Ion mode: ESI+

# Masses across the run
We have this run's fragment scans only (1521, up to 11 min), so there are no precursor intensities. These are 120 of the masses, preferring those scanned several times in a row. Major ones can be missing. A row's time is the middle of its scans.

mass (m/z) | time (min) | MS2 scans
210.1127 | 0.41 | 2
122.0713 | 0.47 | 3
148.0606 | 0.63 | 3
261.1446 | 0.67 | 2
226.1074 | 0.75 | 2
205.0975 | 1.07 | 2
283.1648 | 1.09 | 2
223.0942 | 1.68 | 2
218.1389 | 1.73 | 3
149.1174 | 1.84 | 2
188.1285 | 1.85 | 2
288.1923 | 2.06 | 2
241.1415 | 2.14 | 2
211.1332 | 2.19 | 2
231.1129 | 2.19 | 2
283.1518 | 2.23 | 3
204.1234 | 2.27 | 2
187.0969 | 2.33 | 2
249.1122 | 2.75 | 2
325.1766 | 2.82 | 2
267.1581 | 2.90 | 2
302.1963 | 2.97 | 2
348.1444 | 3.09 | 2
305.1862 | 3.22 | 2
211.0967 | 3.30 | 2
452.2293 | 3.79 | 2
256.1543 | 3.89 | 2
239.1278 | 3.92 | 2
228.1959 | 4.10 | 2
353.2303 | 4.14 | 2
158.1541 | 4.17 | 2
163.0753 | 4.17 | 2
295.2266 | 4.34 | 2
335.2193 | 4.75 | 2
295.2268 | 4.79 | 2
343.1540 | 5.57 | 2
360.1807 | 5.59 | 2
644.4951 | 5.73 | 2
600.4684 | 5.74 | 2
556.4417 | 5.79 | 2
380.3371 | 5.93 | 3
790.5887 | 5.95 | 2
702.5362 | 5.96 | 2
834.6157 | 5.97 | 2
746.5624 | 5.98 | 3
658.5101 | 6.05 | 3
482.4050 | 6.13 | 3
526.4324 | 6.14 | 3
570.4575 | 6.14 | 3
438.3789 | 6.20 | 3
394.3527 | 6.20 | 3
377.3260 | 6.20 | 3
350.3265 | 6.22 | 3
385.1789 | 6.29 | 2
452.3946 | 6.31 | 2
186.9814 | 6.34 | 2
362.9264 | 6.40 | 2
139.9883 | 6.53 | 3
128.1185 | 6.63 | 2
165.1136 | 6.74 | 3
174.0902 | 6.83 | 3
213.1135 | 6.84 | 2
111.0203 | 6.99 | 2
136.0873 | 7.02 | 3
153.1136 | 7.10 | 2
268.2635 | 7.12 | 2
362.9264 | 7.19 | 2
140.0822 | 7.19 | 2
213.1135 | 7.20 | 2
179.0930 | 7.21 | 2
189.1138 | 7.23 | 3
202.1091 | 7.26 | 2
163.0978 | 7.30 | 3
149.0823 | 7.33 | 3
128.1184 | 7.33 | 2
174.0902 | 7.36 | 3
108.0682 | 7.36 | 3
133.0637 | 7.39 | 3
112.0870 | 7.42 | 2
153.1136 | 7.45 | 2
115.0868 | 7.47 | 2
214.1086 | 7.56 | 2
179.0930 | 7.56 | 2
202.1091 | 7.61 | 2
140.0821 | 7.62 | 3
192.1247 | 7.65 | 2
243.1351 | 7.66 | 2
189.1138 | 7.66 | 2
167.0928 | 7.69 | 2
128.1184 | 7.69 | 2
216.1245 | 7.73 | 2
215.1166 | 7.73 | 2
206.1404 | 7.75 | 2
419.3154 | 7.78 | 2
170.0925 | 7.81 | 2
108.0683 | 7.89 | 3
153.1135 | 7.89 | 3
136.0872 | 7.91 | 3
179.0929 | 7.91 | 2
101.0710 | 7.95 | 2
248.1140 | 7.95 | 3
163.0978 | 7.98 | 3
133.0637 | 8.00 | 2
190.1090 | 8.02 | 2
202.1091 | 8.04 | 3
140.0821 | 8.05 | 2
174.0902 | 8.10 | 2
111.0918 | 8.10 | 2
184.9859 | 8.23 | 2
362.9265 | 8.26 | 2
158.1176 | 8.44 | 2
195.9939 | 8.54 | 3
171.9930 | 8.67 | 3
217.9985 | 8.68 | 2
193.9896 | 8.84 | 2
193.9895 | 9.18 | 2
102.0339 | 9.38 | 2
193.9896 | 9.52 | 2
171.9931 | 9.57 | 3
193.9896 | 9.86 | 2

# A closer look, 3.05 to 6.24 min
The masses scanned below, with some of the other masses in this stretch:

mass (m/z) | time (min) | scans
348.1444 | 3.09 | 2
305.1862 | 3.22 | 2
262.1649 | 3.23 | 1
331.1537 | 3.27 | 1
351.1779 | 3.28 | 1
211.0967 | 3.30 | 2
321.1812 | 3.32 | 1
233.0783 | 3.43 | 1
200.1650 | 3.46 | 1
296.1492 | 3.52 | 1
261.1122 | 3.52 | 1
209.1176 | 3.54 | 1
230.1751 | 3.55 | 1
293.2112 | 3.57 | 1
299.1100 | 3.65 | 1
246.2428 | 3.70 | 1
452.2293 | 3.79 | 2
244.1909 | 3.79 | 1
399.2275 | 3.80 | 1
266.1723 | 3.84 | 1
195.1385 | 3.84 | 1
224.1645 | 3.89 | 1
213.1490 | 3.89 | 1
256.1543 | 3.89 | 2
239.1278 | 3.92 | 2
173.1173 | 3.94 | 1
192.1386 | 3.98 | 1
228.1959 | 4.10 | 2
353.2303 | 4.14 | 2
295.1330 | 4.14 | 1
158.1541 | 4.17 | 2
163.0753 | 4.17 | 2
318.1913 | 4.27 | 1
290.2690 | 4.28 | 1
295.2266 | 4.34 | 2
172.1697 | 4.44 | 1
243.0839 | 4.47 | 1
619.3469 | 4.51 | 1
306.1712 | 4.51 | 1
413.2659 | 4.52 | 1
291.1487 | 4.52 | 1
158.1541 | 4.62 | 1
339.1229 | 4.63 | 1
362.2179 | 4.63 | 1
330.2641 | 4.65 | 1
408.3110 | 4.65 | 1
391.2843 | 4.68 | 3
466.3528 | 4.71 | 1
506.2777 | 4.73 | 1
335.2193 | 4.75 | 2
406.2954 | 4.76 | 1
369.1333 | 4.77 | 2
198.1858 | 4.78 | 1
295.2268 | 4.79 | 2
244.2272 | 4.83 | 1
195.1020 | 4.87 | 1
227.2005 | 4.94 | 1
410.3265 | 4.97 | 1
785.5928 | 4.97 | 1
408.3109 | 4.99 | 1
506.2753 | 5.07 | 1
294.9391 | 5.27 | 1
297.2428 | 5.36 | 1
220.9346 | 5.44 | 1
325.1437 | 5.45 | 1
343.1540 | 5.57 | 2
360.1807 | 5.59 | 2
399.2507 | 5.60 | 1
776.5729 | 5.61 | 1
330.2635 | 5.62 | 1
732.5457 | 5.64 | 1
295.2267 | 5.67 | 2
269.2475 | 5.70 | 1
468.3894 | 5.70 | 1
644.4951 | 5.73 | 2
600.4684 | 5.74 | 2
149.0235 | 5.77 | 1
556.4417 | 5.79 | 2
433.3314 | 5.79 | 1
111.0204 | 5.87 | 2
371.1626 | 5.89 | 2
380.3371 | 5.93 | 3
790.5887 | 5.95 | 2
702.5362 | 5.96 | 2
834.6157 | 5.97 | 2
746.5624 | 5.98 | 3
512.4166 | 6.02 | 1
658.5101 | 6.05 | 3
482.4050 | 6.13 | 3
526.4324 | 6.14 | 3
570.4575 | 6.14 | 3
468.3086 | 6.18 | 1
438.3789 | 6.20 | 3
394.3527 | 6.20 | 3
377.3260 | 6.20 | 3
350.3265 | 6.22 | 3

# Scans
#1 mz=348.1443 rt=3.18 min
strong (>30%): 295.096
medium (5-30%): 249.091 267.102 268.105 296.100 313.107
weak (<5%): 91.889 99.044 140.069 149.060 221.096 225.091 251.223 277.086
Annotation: Ion C18H22NO6+, likely [M+NH4]+ of C18H18O6; structure open.
Annotated peaks:
- 249.091 = C17H13O2+
- 267.102 = C17H15O3+
- 295.096 = C18H15O4+ (2 H2O + NH3 lost)
- 313.107 = C18H17O5+ (H2O + NH3 lost)

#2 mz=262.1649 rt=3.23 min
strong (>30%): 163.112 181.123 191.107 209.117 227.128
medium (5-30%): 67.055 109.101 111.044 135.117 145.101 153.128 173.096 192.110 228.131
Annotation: Ion C12H24NO5+, likely [M+NH4]+ of C12H20O5; structure open.
Annotated peaks:
- 67.055 = C5H7+
- 109.101 = C8H13+
- 111.044 = C6H7O2+
- 135.117 = C10H15+
- 145.101 = C11H13+
- 153.128 = C10H17O+
- 163.112 = C11H15O+
- 173.096 = C12H13O+
- 181.123 = C11H17O2+
- 191.107 = C12H15O2+
- 209.117 = C12H17O3+ (2 H2O + NH3 lost)
- 227.128 = C12H19O4+ (H2O + NH3 lost)

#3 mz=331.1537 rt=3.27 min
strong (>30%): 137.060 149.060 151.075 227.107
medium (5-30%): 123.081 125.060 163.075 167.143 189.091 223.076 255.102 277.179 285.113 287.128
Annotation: The ion is C19H23O5+.
Annotated peaks:
- 123.081 = C8H11O+
- 125.060 = C7H9O2+
- 137.060 = C8H9O2+
- 149.060 = C9H9O2+
- 151.075 = C9H11O2+
- 163.075 = C10H11O2+
- 167.143 = C11H19O+
- 189.091 = C12H13O2+
- 227.107 = C15H15O2+
- 255.102 = C16H15O3+ (C3H8O2 lost)
- 285.113 = C17H17O4+ (C2H6O lost)
- 287.128 = C17H19O4+ (C2H4O lost)

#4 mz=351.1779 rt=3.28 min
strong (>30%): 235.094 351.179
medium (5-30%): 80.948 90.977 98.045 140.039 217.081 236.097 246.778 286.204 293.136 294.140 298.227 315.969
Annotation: The ion is C17H28NaO6+.
Annotated peaks:
- 235.094 = C11H16NaO4+
- 293.136 = C14H22NaO5+ (C3H6O lost)
- 351.179 = precursor

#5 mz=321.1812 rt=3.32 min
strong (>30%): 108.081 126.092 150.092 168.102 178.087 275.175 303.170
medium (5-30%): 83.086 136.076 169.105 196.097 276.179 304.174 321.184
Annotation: Ion C17H25N2O4+, likely [M+H]+ of C17H24N2O4; structure open.
Annotated peaks:
- 83.086 = C6H11+
- 108.081 = C7H10N+
- 126.092 = C7H12NO+
- 136.076 = C8H10NO+
- 150.092 = C9H12NO+
- 168.102 = C9H14NO2+
- 178.087 = C10H12NO2+
- 196.097 = C10H14NO3+
- 275.175 = C16H23N2O2+ (CH2O2 lost)
- 303.170 = C17H23N2O3+ (H2O lost)
- 321.184 = precursor

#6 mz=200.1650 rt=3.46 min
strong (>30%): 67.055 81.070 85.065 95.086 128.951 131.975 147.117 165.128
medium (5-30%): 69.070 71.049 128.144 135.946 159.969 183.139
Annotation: The ion is C11H22NO2+.
Annotated peaks:
- 67.055 = C5H7+
- 69.070 = C5H9+
- 71.049 = C4H7O+
- 81.070 = C6H9+
- 85.065 = C5H9O+
- 95.086 = C7H11+
- 147.117 = C11H15+ (2 H2O + NH3 lost)
- 165.128 = C11H17O+ (H2O + NH3 lost)
- 183.139 = C11H19O2+ (NH3 lost)

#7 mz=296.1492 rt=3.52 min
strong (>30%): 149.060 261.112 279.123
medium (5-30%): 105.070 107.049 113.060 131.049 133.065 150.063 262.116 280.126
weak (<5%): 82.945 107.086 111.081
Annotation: Ion C15H22NO5+, likely [M+NH4]+ of C15H18O5; structure open.
Annotated peaks:
- 105.070 = C8H9+
- 107.049 = C7H7O+
- 107.086 = C8H11+
- 111.081 = C7H11O+
- 113.060 = C6H9O2+
- 131.049 = C9H7O+
- 133.065 = C9H9O+
- 149.060 = C9H9O2+
- 261.112 = C15H17O4+ (H2O + NH3 lost)
- 279.123 = C15H19O5+ (NH3 lost)

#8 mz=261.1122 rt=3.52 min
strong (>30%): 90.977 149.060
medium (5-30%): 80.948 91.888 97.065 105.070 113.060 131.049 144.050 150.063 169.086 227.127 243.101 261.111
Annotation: Comes out with scan 7, and the two masses fit one molecule, C15H18O5, as [M+NH4]+ there and [M+H-H2O]+ here. The ion is then C15H17O4+.
Annotated peaks:
- 97.065 = C6H9O+
- 105.070 = C8H9+
- 113.060 = C6H9O2+
- 131.049 = C9H7O+
- 149.060 = C9H9O2+
- 169.086 = C9H13O3+ (C6H4O lost)
- 243.101 = C15H15O3+ (H2O lost)
- 261.111 = precursor

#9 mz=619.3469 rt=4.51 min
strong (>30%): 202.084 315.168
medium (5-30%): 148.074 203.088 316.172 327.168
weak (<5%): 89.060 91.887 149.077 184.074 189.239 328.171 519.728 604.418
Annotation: [M+Na]+ of C33H48N4O6, probably Stercobilinogen, CCC1C(=O)NC(Cc2[nH]c(Cc3[nH]c(CC4NC(=O)C(C)C4CC)c(C)c3CCC(=O)O)c(CCC(=O)O)c2C)C1C.
Annotated peaks:
- 148.074 = C7H11NNaO+
- 202.084 = C10H13NNaO2+
- 315.168 = C16H24N2NaO3+
Candidates for C33H48N4O6 [M+Na]+, with the chance of each:
- Stercobilinogen, CCC1C(=O)NC(Cc2[nH]c(Cc3[nH]c(CC4NC(=O)C(C)C4CC)c(C)c3CCC(=O)O)c(CCC(=O)O)c2C)C1C 0.77
- not listed 0.23

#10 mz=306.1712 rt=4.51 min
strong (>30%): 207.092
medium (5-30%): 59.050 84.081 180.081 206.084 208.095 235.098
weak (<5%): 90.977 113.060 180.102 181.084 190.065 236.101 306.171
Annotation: Ion C18H20N5+, likely [M+H]+ of C18H19N5; structure open.
Annotated peaks:
- 84.081 = C5H10N+
- 180.081 = C13H10N+
- 207.092 = C14H11N2+ (C4H9N3 lost)
- 235.098 = C14H11N4+ (C4H9N lost)
- 306.171 = precursor
Candidates for C18H19N5 [M+H]+, with the chance of each:
- C=CCN(C)Cc1ccc(-c2ccccc2-c2nn[nH]n2)cc1 (in silico) 0.06
- CC(C)C=NCc1ccc(-c2ccccc2-c2nn[nH]n2)cc1 0.05
- not listed 0.89

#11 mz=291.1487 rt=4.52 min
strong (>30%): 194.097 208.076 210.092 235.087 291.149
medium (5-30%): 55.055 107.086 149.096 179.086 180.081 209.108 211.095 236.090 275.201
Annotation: Losses from the precursor: C4H8 to 235.087. Fragments with one fitting formula: 149.096 C10H13O+, 107.086 C8H11+, 55.055 C4H7+. Formula candidates: C19H19N2O+, score 0.23.

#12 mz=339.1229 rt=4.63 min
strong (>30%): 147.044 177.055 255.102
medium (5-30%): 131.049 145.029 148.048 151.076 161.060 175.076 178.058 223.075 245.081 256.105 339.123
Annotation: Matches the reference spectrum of Demethoxycurcumin. Formula C20H18O5, ion [M+H]+, structure c1cc(C=CC(=O)CC(=O)C=Cc2ccc(O)cc2)cc(OC)c1O. (Phenylpropanoids and polyketides > Diarylheptanoids).
Annotated peaks:
- 131.049 = C9H7O+
- 145.029 = C9H5O2+
- 147.044 = C9H7O2+ coumaroyl acylium
- 151.076 = C9H11O2+
- 161.060 = C10H9O2+ (*CC(=O)C=Cc1ccc(O)cc1)
- 175.076 = C11H11O2+
- 177.055 = C10H9O3+ feruloyl acylium
- 223.075 = C15H11O2+
- 245.081 = C14H13O4+ (*C=CC(=O)CC(=O)C=Cc1ccc(O)c(OC)c1)
- 255.102 = C16H15O3+ (C4H4O2 lost)
- 339.123 = precursor

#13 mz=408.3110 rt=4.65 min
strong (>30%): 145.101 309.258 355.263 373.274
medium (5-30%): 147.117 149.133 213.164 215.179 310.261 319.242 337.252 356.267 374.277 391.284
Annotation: C24H38O4, [M+NH4]+: 12-Ketolithocholic acid or an isomer (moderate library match). CC(CCC(=O)O)C1CCC2C3CCC4CC(O)CCC4(C)C3CC(=O)C12C. (Lipids and lipid-like molecules > Steroids and steroid derivatives).
Annotated peaks:
- 145.101 = C11H13+
- 147.117 = C11H15+
- 149.133 = C11H17+
- 213.164 = C16H21+
- 215.179 = C16H23+
- 309.258 = C23H33+
- 337.252 = C24H33O+
- 355.263 = C24H35O2+ (2 H2O + NH3 lost)
- 373.274 = C24H37O3+ (H2O + NH3 lost)
- 391.284 = C24H39O4+ (NH3 lost)

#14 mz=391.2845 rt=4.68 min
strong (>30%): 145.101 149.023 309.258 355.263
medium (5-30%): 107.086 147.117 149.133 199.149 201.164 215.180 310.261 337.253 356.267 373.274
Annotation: [M+H]+, C24H38O4, CC(CCC(=O)O)C1CCC2C3CCC4CC(O)CCC4(C)C3CC(=O)C12C, 12-Ketolithocholic acid [level 2].
Annotated peaks:
- 107.086 = C8H11+
- 145.101 = C11H13+
- 147.117 = C11H15+
- 149.133 = C11H17+
- 199.149 = C15H19+
- 201.164 = C15H21+
- 215.180 = C16H23+
- 309.258 = C23H33+
- 337.253 = C24H33O+ (3 H2O lost)
- 355.263 = C24H35O2+ (2 H2O lost)
- 373.274 = C24H37O3+ (H2O lost)

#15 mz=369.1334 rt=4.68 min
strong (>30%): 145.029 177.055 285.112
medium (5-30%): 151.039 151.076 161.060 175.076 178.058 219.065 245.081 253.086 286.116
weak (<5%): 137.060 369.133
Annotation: curcumin, C21H20O6, [M+H]+, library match (level 2). SMILES COc1cc(C=CC(=O)CC(=O)C=Cc2ccc(O)c(OC)c2)ccc1O The isomer COc1cc(C=CC(=O)C=C(O)C=Cc2ccc(O)c(OC)c2)ccc1O fits about as well.
Annotated peaks:
- 137.060 = C8H9O2+
- 145.029 = C9H5O2+
- 151.039 = C8H7O3+
- 151.076 = C9H11O2+
- 161.060 = C10H9O2+
- 175.076 = C11H11O2+
- 177.055 = C10H9O3+
- 219.065 = C12H11O4+
- 245.081 = C14H13O4+
- 253.086 = C16H13O3+
- 285.112 = C17H17O4+ (C4H4O2 lost)
- 369.133 = precursor

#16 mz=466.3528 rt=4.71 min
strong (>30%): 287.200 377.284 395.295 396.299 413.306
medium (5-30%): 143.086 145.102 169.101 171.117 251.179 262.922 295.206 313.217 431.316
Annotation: Ion C27H48NO5+, likely [M+NH4]+ of C27H44O5; structure open.
Annotated peaks:
- 143.086 = C11H11+
- 145.102 = C11H13+
- 169.101 = C13H13+
- 171.117 = C13H15+
- 251.179 = C19H23+
- 377.284 = C27H37O+
- 395.295 = C27H39O2+
- 413.306 = C27H41O3+ (2 H2O + NH3 lost)
- 431.316 = C27H43O4+ (H2O + NH3 lost)
Candidates for C27H44O5 [M+NH4]+, with the chance of each:
- 3alpha,12alpha-Dihydroxy-7-oxo-5beta-cholestan-26-oic acid, CC(CCCC(C)C1CCC2C3C(=O)CC4CC(O)CCC4(C)C3CC(O)C12C)C(=O)O 0.15
- CC1(C)CCC(C(C)(O)C2CCC3(O)C4=CCC5CC(O)C(O)CC5(C)C4CCC23C)O1 0.04
- not listed 0.81

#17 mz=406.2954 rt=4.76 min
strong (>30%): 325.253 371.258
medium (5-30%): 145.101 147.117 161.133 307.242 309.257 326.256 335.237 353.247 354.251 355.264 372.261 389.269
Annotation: The ion is C24H40NO4+.
Annotated peaks:
- 145.101 = C11H13+
- 147.117 = C11H15+
- 161.133 = C12H17+
- 307.242 = C23H31+
- 309.257 = C23H33+
- 325.253 = C23H33O+
- 335.237 = C24H31O+
- 353.247 = C24H33O2+ (2 H2O + NH3 lost)
- 371.258 = C24H35O3+ (H2O + NH3 lost)
- 389.269 = C24H37O4+ (NH3 lost)

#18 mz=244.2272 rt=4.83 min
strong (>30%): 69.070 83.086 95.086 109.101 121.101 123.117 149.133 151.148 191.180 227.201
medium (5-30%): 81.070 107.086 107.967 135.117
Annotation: The ion is C14H30NO2+.
Annotated peaks:
- 69.070 = C5H9+
- 81.070 = C6H9+
- 83.086 = C6H11+
- 95.086 = C7H11+
- 107.086 = C8H11+
- 109.101 = C8H13+
- 121.101 = C9H13+
- 123.117 = C9H15+
- 149.133 = C11H17+
- 151.148 = C11H19+
- 191.180 = C14H23+ (2 H2O + NH3 lost)
- 227.201 = C14H27O2+ (NH3 lost)

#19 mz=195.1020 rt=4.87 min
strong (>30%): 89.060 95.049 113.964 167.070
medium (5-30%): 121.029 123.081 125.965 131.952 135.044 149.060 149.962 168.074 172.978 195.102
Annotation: Ion C11H15O3+, likely [M+H]+ of C11H14O3; structure open.
Annotated peaks:
- 95.049 = C6H7O+
- 121.029 = C7H5O2+ (C4H10O lost)
- 123.081 = C8H11O+ (C3H4O2 lost)
- 135.044 = C8H7O2+ (C3H8O lost)
- 149.060 = C9H9O2+ (C2H6O lost)
- 167.070 = C9H11O3+ (C2H4 lost)
- 195.102 = precursor
Candidates for C11H14O3 [M+H]+, with the chance of each:
- Ethyl 4-ethoxybenzoate, CCOC(=O)c1ccc(OCC)cc1 0.46
- not listed 0.54

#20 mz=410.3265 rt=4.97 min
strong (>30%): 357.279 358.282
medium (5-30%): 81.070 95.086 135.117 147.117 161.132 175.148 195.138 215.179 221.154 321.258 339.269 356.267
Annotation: [M+NH4]+ of Deoxycholic acid (C24H40O4); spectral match. CC(CCC(=O)O)C1CCC2C3CCC4CC(O)CCC4(C)C3CC(O)C12C The isomer ChenoDeoxyCholic acid (CC(CCC(=O)O)C1CCC2C3C(O)CC4CC(O)CCC4(C)C3CCC12C) fits about as well. Class: Lipids and lipid-like molecules > Steroids and steroid derivatives.
Annotated peaks:
- 81.070 = C6H9+
- 95.086 = C7H11+
- 135.117 = C10H15+
- 147.117 = C11H15+
- 161.132 = C12H17+
- 175.148 = C13H19+
- 195.138 = C12H19O2+
- 215.179 = C16H23+
- 221.154 = C14H21O2+
- 321.258 = C24H33+
- 339.269 = C24H35O+
- 357.279 = C24H37O2+ (2 H2O + NH3 lost)

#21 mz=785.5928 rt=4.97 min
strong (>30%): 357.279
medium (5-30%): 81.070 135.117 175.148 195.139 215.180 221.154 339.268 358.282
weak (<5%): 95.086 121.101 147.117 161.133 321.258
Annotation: Elutes with scan 20, and the two masses fit one molecule, C24H40O4, as [M+NH4]+ there and [2M+H]+ here. So this ion is probably C48H81O8+.
Annotated peaks:
- 81.070 = C6H9+
- 95.086 = C7H11+
- 121.101 = C9H13+
- 135.117 = C10H15+
- 147.117 = C11H15+
- 161.133 = C12H17+
- 175.148 = C13H19+
- 195.139 = C12H19O2+
- 215.180 = C16H23+
- 221.154 = C14H21O2+
- 321.258 = C24H33+
- 339.268 = C24H35O+
- 357.279 = C24H37O2+

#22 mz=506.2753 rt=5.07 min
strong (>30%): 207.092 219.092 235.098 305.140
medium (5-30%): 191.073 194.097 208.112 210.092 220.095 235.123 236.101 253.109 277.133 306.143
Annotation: Level 4: C26H35F3N5O2+.
Annotated peaks:
- 194.097 = C14H12N+
- 207.092 = C14H11N2+
- 208.112 = C15H14N+
- 219.092 = C15H11N2+
- 235.098 = C14H11N4+
- 235.123 = C16H15N2+
- 253.109 = C14H13N4O+
- 277.133 = C18H17N2O+
- 305.140 = C18H18F3N+•

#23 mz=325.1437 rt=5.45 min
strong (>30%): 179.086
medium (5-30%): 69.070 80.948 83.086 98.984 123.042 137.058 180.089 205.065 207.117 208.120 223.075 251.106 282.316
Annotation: The ion is C20H21O4+.
Annotated peaks:
- 69.070 = C5H9+
- 83.086 = C6H11+
- 179.086 = C14H11+
- 205.065 = C15H9O+
- 207.117 = C16H15+
- 223.075 = C15H11O2+
- 251.106 = C17H15O2+ (C3H6O2 lost)

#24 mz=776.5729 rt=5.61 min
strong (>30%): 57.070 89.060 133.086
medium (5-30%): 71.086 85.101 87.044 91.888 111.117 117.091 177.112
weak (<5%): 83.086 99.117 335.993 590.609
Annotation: Ion C38H82NO14+, likely [M+NH4]+ of C38H78O14; structure open.
Annotated peaks:
- 57.070 = C4H9+
- 71.086 = C5H11+
- 83.086 = C6H11+
- 85.101 = C6H13+
- 87.044 = C4H7O2+
- 89.060 = C4H9O2+
- 99.117 = C7H15+
- 111.117 = C8H15+
- 117.091 = C6H13O2+
- 133.086 = C6H13O3+
- 177.112 = C8H17O4+
Candidates for C38H78O14 [M+NH4]+, with the chance of each:
- CCCCCCCCCCCCOCCOCCOCCOCCOCCOCCOCCOCCOCCOCCOCCOCCOCCO 0.47
- not listed 0.53

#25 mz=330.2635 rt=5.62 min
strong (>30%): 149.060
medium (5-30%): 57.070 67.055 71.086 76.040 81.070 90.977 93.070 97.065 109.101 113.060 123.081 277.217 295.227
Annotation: The ion is C18H36NO4+.
Annotated peaks:
- 57.070 = C4H9+
- 67.055 = C5H7+
- 71.086 = C5H11+
- 76.040 = C2H6NO2+
- 81.070 = C6H9+
- 93.070 = C7H9+
- 97.065 = C6H9O+
- 109.101 = C8H13+
- 113.060 = C6H9O2+
- 123.081 = C8H11O+
- 149.060 = C9H9O2+
- 277.217 = C18H29O2+ (2 H2O + NH3 lost)
- 295.227 = C18H31O3+ (H2O + NH3 lost)

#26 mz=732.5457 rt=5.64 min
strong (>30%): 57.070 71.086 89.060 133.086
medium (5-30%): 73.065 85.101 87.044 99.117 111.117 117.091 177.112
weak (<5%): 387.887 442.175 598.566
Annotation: Ion C36H78NO13+, likely [M+NH4]+ of C36H74O13; structure open. Class: Organooxygen compounds.
Annotated peaks:
- 57.070 = C4H9+
- 71.086 = C5H11+
- 73.065 = C4H9O+
- 85.101 = C6H13+
- 87.044 = C4H7O2+
- 89.060 = C4H9O2+
- 99.117 = C7H15+
- 111.117 = C8H15+
- 117.091 = C6H13O2+
- 133.086 = C6H13O3+
- 177.112 = C8H17O4+
Candidates for C36H74O13 [M+NH4]+, with the chance of each:
- CCCCCCCCCCCCOCCOCCOCCOCCOCCOCCOCCOCCOCCOCCOCCOCCO 0.46
- not listed 0.54

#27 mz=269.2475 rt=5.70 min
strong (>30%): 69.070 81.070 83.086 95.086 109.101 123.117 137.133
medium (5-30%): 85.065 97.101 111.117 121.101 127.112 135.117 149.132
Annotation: Ion C17H33O2+, likely [M+H]+ of C17H32O2; structure open.
Annotated peaks:
- 69.070 = C5H9+
- 81.070 = C6H9+
- 83.086 = C6H11+
- 85.065 = C5H9O+
- 95.086 = C7H11+
- 97.101 = C7H13+
- 109.101 = C8H13+
- 111.117 = C8H15+
- 121.101 = C9H13+
- 123.117 = C9H15+
- 127.112 = C8H15O+
- 135.117 = C10H15+
- 137.133 = C10H17+
Candidates for C17H32O2 [M+H]+, with the chance of each:
- CC(O)CC1C(C)(O)CCC2C(C)(C)CCCC21C 0.16
- not listed 0.84

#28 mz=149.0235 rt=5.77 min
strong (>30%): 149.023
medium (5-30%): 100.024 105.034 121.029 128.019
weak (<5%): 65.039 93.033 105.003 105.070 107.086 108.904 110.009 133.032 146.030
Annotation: The ion is C8H5O3+.
Annotated peaks:
- 65.039 = C5H5+ (C3O3 lost)
- 93.033 = C6H5O+ (C2O2 lost)
- 105.034 = C7H5O+ (CO2 lost)
- 121.029 = C7H5O2+ (CO lost)
- 149.023 = precursor

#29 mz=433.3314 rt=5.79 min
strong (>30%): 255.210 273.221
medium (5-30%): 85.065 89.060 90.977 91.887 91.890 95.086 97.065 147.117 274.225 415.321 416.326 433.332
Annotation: Ion C27H45O4+, likely [M+H]+ of C27H44O4; structure open.
Annotated peaks:
- 85.065 = C5H9O+
- 95.086 = C7H11+
- 97.065 = C6H9O+
- 147.117 = C11H15+
- 255.210 = C19H27+
- 273.221 = C19H29O+
- 415.321 = C27H43O3+ (H2O lost)
- 433.332 = precursor
Candidates for C27H44O4 [M+H]+, with the chance of each:
- Barbourgenin, CC1C2C(CC3C4CCC5CC(O)CCC5(C)C4CCC32C)OC12CCC(CO)CO2 0.05
- CC1COC(C2(O)OC3CC4C5CCC6CC(O)CCC6(C)C5CCC4(C)C3C2C)C1 0.05
- not listed 0.90

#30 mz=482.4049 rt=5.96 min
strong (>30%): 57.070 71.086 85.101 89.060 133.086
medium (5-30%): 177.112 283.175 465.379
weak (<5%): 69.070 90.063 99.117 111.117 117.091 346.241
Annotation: Ion C25H56NO7+, likely [M+NH4]+ of C25H52O7; structure open.
Annotated peaks:
- 57.070 = C4H9+
- 69.070 = C5H9+
- 71.086 = C5H11+
- 85.101 = C6H13+
- 283.175 = C12H27O7+
- 465.379 = C25H53O7+ (NH3 lost)

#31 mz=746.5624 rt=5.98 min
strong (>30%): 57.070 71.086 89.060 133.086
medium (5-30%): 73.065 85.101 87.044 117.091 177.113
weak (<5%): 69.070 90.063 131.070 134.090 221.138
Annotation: Ion C37H80NO13+, likely [M+NH4]+ of C37H76O13; structure open. Class: Organooxygen compounds.
Annotated peaks:
- 57.070 = C4H9+
- 71.086 = C5H11+
- 73.065 = C4H9O+
- 85.101 = C6H13+
- 87.044 = C4H7O2+
- 89.060 = C4H9O2+
- 117.091 = C6H13O2+
- 133.086 = C6H13O3+
- 177.113 = C8H17O4+

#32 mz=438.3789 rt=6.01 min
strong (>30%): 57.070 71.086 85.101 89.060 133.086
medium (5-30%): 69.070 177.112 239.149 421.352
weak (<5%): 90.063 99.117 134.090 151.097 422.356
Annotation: Ion C23H52NO6+, likely [M+NH4]+ of C23H48O6; structure open. Class: Organooxygen compounds.
Annotated peaks:
- 57.070 = C4H9+
- 69.070 = C5H9+
- 71.086 = C5H11+
- 85.101 = C6H13+
- 239.149 = C10H23O6+
- 421.352 = C23H49O6+ (NH3 lost)

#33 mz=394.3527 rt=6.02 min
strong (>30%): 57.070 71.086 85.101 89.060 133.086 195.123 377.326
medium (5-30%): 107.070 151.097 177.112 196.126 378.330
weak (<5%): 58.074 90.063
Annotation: Ion C21H48NO5+, likely [M+NH4]+ of C21H44O5; structure open. Class: Organooxygen compounds.
Annotated peaks:
- 57.070 = C4H9+
- 71.086 = C5H11+
- 85.101 = C6H13+
- 107.070 = C4H11O3+
- 151.097 = C6H15O4+
- 195.123 = C8H19O5+
- 377.326 = C21H45O5+ (NH3 lost)

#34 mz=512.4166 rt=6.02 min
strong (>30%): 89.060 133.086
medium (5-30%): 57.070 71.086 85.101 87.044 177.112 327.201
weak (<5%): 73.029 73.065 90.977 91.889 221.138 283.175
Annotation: Ion C26H58NO8+, likely [M+NH4]+ of C26H54O8; structure open. Class: Organooxygen compounds.
Annotated peaks:
- 57.070 = C4H9+
- 71.086 = C5H11+
- 85.101 = C6H13+
- 87.044 = C4H7O2+
- 89.060 = C4H9O2+
- 133.086 = C6H13O3+
- 177.112 = C8H17O4+
- 221.138 = C10H21O5+
- 327.201 = C14H31O8+

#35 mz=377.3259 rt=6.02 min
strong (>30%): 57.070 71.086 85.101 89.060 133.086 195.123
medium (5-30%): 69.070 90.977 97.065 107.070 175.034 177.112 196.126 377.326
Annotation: Elutes with scan 33, and together they fit one molecule, C21H44O5, as [M+NH4]+ there and [M+H]+ here. So this ion is probably C21H45O5+.
Annotated peaks:
- 57.070 = C4H9+
- 69.070 = C5H9+
- 71.086 = C5H11+
- 85.101 = C6H13+
- 97.065 = C6H9O+
- 107.070 = C4H11O3+
- 195.123 = C8H19O5+
- 377.326 = precursor

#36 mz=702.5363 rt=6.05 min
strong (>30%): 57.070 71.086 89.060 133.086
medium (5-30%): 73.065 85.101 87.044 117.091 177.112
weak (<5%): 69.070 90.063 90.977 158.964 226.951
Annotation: Ion C35H76NO12+, likely [M+NH4]+ of C35H72O12; structure open. Class: Organooxygen compounds.
Annotated peaks:
- 57.070 = C4H9+
- 71.086 = C5H11+
- 73.065 = C4H9O+
- 85.101 = C6H13+
- 87.044 = C4H7O2+
- 89.060 = C4H9O2+
- 117.091 = C6H13O2+
- 133.086 = C6H13O3+
- 177.112 = C8H17O4+

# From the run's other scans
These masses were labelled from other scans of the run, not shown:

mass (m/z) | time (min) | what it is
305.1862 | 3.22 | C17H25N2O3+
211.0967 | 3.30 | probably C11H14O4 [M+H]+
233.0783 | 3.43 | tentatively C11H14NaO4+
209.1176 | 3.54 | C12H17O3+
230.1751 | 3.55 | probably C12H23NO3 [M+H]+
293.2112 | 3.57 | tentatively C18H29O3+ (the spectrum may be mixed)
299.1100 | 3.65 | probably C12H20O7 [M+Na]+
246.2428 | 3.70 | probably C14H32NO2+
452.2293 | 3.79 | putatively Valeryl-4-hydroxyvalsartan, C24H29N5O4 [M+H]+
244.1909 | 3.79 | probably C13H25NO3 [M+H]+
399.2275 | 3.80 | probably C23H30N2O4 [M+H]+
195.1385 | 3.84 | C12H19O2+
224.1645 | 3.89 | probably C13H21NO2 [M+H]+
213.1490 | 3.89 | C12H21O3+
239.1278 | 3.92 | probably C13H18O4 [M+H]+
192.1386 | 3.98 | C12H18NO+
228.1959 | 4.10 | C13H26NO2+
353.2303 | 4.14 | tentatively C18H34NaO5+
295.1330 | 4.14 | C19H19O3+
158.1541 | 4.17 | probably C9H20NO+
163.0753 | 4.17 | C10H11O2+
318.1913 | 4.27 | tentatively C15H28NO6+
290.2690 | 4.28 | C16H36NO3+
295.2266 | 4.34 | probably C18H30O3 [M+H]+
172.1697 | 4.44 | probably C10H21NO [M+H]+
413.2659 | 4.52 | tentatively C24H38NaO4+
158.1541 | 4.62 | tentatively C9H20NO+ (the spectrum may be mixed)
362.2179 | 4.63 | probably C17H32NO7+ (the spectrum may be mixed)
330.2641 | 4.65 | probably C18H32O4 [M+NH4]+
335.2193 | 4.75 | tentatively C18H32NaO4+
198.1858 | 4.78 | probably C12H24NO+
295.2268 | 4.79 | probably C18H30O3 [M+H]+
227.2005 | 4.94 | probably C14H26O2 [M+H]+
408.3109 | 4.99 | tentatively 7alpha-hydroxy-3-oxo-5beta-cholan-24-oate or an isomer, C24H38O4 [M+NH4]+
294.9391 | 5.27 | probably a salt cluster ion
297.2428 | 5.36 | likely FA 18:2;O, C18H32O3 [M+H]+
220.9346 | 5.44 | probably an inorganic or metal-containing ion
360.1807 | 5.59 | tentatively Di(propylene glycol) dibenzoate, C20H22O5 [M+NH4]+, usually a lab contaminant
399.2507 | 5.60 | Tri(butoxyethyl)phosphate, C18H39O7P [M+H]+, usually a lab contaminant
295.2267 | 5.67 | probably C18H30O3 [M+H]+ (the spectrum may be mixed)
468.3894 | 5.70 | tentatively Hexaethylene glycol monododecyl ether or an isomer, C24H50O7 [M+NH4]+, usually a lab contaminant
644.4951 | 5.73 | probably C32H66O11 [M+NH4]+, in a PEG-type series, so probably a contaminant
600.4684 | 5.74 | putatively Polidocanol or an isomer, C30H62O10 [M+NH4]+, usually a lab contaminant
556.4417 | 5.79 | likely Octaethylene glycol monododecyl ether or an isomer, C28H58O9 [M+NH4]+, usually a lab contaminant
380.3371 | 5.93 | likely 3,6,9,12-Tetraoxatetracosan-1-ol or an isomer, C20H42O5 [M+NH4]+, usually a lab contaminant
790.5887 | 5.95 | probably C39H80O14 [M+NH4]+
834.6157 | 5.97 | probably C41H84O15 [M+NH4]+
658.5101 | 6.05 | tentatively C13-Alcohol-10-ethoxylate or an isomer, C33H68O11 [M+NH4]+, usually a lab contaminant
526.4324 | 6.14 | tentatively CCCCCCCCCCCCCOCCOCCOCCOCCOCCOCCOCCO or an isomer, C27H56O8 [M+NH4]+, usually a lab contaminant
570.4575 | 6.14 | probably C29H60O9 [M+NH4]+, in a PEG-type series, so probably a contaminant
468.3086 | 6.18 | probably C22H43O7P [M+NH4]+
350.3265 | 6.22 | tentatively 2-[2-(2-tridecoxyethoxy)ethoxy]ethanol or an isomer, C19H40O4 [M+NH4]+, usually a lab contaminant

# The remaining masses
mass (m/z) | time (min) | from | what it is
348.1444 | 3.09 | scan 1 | probably C18H18O6 [M+NH4]+
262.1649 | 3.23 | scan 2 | probably C12H20O5 [M+NH4]+
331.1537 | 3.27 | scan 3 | C19H23O5+
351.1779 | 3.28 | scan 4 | C17H28NaO6+
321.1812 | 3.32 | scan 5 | probably C17H24N2O4 [M+H]+
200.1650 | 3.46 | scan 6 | C11H22NO2+
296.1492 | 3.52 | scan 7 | probably C15H18O5 [M+NH4]+
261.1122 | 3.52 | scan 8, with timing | probably [M+H-H2O]+ of the molecule that gives 296.1492 (C15H18O5)
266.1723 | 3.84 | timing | probably [M+Na]+ of the molecule that gives 244.1909 (C13H25NO3)
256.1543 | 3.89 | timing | probably [M+NH4]+ of the molecule that gives 239.1278 (C13H18O4)
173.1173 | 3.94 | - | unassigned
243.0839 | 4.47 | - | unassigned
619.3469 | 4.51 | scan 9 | likely Stercobilinogen, C33H48N4O6 [M+Na]+
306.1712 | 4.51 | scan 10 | probably C18H19N5 [M+H]+
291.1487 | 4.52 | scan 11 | unassigned
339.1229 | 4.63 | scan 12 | putatively Demethoxycurcumin, C20H18O5 [M+H]+
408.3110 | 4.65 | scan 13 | tentatively 12-Ketolithocholic acid or an isomer, C24H38O4 [M+NH4]+
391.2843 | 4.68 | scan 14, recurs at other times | putatively 12-Ketolithocholic acid, C24H38O4 [M+H]+ (perhaps background, or a peak's tail)
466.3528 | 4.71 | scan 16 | probably C27H44O5 [M+NH4]+
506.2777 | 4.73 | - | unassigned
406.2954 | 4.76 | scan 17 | C24H40NO4+
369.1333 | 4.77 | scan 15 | putatively curcumin or an isomer, C21H20O6 [M+H]+
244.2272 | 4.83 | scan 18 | C14H30NO2+
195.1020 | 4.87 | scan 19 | probably C11H14O3 [M+H]+
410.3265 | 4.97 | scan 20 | putatively Deoxycholic acid or an isomer, C24H40O4 [M+NH4]+
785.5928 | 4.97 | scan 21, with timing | probably [2M+H]+ of the molecule that gives 410.3265 (putatively Deoxycholic acid or an isomer)
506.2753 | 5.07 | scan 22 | C26H35F3N5O2+
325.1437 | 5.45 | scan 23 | C20H21O4+
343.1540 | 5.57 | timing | probably [M+H]+ of the molecule that gives 360.1807 (tentatively Di(propylene glycol) dibenzoate), usually a lab contaminant
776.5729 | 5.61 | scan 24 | probably C38H78O14 [M+NH4]+, in a PEG-type series, so probably a contaminant
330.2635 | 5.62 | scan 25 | C18H36NO4+
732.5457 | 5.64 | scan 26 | probably C36H74O13 [M+NH4]+, in a PEG-type series, so probably a contaminant
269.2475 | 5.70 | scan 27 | probably C17H32O2 [M+H]+
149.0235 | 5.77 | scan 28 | C8H5O3+
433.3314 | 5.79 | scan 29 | probably C27H44O4 [M+H]+
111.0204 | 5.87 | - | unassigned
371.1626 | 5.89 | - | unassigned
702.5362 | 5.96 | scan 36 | probably C35H72O12 [M+NH4]+
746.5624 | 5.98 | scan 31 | probably C37H76O13 [M+NH4]+
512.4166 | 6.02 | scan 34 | probably C26H54O8 [M+NH4]+, in a PEG-type series, so probably a contaminant
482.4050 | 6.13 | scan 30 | probably C25H52O7 [M+NH4]+, in a PEG-type series, so probably a contaminant
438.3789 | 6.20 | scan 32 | probably C23H48O6 [M+NH4]+, in a PEG-type series, so probably a contaminant
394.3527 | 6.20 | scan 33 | probably C21H44O5 [M+NH4]+, in a PEG-type series, so probably a contaminant
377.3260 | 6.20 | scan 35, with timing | probably [M+H]+ of the molecule that gives 394.3527 (C21H44O5), in a PEG-type series, so probably a contaminant

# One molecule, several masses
- At 3.52 min, 2 masses probably come from one molecule, C15H18O5: 296.1492 [M+NH4]+ and 261.1122 [M+H-H2O]+.
- At 3.79 min, 2 masses probably come from one molecule, C13H25NO3: 244.1909 [M+H]+ and 266.1723 [M+Na]+.
- At 3.92 min, 2 masses probably come from one molecule, C13H18O4: 239.1278 [M+H]+ and 256.1543 [M+NH4]+.
- At 4.97 min, 2 masses probably come from one molecule, putatively Deoxycholic acid or an isomer (C24H40O4): 410.3265 [M+NH4]+ and 785.5928 [2M+H]+.
- At 5.59 min, 2 masses probably come from one molecule, tentatively Di(propylene glycol) dibenzoate (C20H22O5), usually a lab contaminant: 360.1807 [M+NH4]+ and 343.1540 [M+H]+.
- At 6.20 min, 2 masses probably come from one molecule, C21H44O5, in a PEG-type series, so probably a contaminant: 394.3527 [M+NH4]+ and 377.3260 [M+H]+.